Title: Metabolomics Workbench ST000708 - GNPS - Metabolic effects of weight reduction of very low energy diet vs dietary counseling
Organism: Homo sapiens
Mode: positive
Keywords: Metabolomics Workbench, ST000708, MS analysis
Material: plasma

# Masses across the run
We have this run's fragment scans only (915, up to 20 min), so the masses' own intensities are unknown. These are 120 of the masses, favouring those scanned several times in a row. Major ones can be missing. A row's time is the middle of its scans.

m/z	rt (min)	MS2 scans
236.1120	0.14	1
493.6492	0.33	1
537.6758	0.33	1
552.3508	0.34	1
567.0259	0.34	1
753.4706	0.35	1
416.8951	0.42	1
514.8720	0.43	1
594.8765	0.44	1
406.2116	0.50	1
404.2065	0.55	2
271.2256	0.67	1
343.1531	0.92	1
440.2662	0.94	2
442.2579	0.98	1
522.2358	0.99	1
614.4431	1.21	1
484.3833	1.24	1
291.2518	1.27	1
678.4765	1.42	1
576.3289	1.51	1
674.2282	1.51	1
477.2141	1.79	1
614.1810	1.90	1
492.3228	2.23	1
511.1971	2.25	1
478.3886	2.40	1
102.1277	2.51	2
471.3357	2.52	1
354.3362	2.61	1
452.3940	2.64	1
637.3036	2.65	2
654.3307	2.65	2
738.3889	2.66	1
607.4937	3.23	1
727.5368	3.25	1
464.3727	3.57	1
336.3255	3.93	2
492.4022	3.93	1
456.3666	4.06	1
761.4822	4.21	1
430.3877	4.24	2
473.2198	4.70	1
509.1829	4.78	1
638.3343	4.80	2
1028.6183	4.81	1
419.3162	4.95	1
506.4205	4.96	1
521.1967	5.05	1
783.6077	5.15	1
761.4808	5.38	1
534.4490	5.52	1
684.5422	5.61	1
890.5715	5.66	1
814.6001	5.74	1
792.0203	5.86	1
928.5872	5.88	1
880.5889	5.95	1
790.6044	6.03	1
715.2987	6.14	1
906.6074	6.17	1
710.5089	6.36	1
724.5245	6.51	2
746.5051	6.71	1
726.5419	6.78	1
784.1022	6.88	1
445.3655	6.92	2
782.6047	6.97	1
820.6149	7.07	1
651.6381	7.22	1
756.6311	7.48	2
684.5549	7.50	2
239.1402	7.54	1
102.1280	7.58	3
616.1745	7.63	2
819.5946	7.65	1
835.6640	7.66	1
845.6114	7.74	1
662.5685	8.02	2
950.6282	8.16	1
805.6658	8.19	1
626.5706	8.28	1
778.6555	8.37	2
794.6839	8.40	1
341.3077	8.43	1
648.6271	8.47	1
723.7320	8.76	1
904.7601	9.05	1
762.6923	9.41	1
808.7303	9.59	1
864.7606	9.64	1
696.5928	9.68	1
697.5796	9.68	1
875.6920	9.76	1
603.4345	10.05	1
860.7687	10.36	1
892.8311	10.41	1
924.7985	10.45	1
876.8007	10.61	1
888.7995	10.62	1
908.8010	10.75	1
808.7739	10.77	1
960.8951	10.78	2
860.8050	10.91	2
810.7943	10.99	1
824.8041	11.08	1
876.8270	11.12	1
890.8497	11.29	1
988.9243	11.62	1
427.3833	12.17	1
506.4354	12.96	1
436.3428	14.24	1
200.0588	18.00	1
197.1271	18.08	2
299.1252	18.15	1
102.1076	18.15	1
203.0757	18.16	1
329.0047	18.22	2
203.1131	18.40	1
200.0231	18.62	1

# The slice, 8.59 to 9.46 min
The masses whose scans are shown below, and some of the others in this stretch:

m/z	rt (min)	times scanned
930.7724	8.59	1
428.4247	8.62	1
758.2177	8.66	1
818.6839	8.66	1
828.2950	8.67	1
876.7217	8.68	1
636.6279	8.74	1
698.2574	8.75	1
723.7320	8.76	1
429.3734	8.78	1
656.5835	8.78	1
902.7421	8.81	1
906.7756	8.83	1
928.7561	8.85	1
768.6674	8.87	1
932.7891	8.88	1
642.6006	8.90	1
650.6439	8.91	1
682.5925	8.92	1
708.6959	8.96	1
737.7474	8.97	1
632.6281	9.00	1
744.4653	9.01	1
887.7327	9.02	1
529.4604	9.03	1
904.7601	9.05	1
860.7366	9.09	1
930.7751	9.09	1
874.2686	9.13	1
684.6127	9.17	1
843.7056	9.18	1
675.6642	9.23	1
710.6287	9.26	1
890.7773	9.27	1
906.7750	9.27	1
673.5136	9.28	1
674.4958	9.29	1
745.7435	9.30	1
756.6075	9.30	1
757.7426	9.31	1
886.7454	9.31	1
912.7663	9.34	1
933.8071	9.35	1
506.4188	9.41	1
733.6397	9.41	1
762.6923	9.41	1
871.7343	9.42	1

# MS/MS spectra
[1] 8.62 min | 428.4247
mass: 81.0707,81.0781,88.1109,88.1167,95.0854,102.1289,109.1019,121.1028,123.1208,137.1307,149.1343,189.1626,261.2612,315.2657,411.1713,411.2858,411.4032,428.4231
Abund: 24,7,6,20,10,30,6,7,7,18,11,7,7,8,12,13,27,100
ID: Tentative composition C30H54N+. A better scan would help confirm this.

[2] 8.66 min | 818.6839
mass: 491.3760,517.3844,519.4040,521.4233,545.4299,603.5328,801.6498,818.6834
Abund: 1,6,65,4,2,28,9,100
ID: Tentative composition C50H92NO7+.

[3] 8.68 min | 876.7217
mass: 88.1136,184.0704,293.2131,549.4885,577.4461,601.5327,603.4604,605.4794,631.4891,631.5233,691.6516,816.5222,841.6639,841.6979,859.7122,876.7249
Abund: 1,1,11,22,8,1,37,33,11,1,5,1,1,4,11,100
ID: Ion formula C53H98NO8+; adduct and structure open. (p = 0.99) Class: Glycerolipids.

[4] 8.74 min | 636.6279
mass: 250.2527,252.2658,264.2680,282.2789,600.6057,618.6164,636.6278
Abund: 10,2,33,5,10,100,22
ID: Fragments are those of a ceramide. Mass fits Cer 18:1;O2/23:0, C41H81NO3, as [M+H]+.

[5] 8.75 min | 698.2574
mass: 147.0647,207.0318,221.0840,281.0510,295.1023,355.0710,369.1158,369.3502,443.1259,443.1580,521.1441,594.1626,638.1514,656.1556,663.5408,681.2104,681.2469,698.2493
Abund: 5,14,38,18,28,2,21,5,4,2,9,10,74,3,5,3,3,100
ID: Reads as siloxane background ion. A better scan would help confirm this. (p = 0.88)

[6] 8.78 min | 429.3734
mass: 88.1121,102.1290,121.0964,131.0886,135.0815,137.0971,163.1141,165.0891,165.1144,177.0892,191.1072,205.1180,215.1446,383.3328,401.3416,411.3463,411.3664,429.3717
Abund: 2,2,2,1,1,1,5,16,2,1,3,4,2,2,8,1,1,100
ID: Ion formula C29H49O2+; adduct and structure open. A better scan would help confirm this.

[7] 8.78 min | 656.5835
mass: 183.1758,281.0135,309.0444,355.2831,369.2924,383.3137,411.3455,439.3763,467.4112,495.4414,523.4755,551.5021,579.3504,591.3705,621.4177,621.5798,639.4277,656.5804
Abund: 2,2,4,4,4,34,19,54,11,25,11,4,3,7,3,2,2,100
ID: Ion formula C39H78NO6+; adduct and structure open. (p = 1.00)

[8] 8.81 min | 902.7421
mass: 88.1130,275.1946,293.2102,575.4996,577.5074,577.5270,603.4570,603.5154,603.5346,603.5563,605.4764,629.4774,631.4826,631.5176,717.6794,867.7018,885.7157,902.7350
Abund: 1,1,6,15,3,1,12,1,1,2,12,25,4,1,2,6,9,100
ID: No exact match. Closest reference: TG 50:4;O2 ([M+NH4]+ 876.7287), shifted by +26.0157 (+C2H2). Formula C55H96O8, [M+NH4]+. Likely change: C2H2 more (two carbons and a double bond). The link is tentative.

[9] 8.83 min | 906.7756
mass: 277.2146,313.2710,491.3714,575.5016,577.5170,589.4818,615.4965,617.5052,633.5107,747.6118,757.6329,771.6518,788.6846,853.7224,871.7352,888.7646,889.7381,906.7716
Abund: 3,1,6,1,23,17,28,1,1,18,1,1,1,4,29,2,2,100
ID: Tentative composition C55H104NO8+.

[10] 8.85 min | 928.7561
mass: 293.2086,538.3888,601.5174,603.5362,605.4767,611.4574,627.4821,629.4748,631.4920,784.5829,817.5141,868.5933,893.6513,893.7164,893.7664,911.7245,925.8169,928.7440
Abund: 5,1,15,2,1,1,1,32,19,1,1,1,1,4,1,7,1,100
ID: Ion formula C55H103NNaO8+; adduct and structure open. Another ion of the same compound would help confirm this. (p = 0.97)

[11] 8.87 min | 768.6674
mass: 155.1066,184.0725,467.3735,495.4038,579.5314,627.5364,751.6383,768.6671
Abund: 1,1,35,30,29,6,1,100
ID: Tentative composition C46H90NO7+.

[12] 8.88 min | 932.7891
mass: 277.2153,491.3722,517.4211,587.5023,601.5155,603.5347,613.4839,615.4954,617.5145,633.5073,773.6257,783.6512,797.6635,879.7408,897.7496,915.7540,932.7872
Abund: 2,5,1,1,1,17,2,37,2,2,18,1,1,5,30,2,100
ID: Tentative composition C57H106NO8+.

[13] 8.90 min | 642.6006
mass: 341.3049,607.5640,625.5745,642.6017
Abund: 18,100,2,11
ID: Tentative composition C39H80NO5+.

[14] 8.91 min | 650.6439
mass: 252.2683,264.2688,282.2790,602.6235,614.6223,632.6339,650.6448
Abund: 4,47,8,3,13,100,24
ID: ceramide; Cer 18:1;O2/24:0; C42H83NO3; [M+H]+.

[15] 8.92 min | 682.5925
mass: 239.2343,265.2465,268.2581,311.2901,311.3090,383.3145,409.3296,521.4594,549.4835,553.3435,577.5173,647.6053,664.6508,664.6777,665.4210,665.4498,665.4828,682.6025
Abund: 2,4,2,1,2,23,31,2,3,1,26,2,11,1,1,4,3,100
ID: C41H80NO6+; most likely C41H76O6 as [M+NH4]+. No structure assigned. A better scan would help confirm this. (p = 0.77)

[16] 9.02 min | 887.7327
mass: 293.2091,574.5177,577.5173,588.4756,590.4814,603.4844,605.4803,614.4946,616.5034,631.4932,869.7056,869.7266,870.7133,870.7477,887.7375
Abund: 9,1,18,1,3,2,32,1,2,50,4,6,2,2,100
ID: Tentative composition C55H99O8+.

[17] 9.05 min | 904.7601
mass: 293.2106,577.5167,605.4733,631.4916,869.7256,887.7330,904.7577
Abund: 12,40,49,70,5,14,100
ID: [M+NH4]+ of C55H98O8. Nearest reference: TG 52:4;O2; the fit is partial. Sum composition; the individual chains are not resolved.

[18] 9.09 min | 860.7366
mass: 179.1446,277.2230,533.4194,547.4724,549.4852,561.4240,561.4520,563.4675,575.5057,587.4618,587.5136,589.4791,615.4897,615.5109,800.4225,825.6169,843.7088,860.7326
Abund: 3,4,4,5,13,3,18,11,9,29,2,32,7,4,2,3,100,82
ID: Tentative composition C53H98NO7+.

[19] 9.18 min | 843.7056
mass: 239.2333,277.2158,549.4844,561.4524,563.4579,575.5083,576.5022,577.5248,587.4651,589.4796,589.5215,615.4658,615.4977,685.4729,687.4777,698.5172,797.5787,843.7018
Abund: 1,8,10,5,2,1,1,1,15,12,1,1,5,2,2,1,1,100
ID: Tentative composition C53H95O7+. Another ion of the same compound would help confirm this. (p = 0.57)

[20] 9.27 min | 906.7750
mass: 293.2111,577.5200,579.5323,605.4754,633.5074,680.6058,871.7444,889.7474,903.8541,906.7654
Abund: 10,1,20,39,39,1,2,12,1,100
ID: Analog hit: TG 50:4;O2 | [M+NH4]+ | delta +30.0470 | +C2H6. Likely C55H100O8, observed as [M+NH4]+. The link is tentative.

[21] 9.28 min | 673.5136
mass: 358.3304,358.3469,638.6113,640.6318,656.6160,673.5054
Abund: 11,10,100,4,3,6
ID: Reads as inorganic or metal-containing ion. (p = 0.80)

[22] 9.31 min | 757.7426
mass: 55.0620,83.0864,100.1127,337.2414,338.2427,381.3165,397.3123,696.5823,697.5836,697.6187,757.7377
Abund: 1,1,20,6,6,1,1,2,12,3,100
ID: Low-mass fragments fit 100.1127 C6H14N+, 83.0864 C6H11+.

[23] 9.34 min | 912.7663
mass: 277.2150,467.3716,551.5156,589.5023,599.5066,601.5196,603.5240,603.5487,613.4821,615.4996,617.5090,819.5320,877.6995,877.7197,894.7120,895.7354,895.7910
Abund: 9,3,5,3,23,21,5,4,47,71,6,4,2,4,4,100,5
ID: Tentative composition C57H102NO7+.

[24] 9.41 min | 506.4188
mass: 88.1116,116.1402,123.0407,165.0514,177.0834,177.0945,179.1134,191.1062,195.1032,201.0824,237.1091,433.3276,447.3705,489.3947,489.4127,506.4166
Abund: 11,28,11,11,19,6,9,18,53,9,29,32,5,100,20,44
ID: Precursor loses NH3 to 489.3947. Low-mass fragments fit 88.1116 C5H14N+.

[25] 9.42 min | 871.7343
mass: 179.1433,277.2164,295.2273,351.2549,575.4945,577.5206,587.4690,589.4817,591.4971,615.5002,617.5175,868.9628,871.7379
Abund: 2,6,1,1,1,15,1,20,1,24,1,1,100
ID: Tentative composition C55H99O7+.

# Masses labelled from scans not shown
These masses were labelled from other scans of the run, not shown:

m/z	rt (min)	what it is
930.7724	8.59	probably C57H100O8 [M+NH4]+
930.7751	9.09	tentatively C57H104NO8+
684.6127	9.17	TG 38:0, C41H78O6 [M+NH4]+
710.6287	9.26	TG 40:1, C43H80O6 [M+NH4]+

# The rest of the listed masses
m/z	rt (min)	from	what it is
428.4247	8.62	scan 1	tentatively C30H54N+
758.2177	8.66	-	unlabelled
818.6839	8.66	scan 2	tentatively C50H92NO7+
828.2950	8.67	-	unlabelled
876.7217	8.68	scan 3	C53H98NO8+
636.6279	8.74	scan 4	Cer 18:1;O2/23:0, C41H81NO3 [M+H]+
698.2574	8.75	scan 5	probably a siloxane background ion
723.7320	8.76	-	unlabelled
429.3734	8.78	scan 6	probably C29H49O2+
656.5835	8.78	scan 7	C39H78NO6+
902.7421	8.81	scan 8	probably C55H96O8 [M+NH4]+
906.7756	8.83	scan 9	tentatively C55H104NO8+
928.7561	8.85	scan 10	probably C55H103NNaO8+
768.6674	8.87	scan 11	tentatively C46H90NO7+
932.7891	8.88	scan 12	tentatively C57H106NO8+
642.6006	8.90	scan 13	tentatively C39H80NO5+
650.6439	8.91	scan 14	Cer 18:1;O2/24:0, C42H83NO3 [M+H]+
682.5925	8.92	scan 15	probably C41H76O6 [M+NH4]+
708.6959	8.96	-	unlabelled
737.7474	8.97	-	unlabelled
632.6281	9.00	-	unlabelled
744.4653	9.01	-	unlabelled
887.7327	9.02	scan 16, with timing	probably [M+H]+ of the molecule that gives 904.7601 (tentatively TG 52:4;O2 or an isomer)
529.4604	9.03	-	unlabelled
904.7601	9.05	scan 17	tentatively TG 52:4;O2 or an isomer, C55H98O8 [M+NH4]+
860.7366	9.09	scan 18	tentatively C53H98NO7+
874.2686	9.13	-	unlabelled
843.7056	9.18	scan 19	tentatively C53H95O7+
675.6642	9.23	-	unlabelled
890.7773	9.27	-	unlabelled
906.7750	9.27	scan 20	probably C55H100O8 [M+NH4]+
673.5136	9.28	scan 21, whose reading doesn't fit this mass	unlabelled
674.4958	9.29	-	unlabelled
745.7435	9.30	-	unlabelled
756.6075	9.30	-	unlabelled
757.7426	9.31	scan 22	unlabelled
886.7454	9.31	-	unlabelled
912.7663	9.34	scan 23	tentatively C57H102NO7+
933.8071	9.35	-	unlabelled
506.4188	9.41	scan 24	unlabelled
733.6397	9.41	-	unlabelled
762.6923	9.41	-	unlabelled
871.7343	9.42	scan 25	tentatively C55H99O7+

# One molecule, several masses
- At 9.05 min, 2 masses probably come from one molecule, tentatively TG 52:4;O2 or an isomer (C55H98O8): 904.7601 [M+NH4]+ and 887.7327 [M+H]+.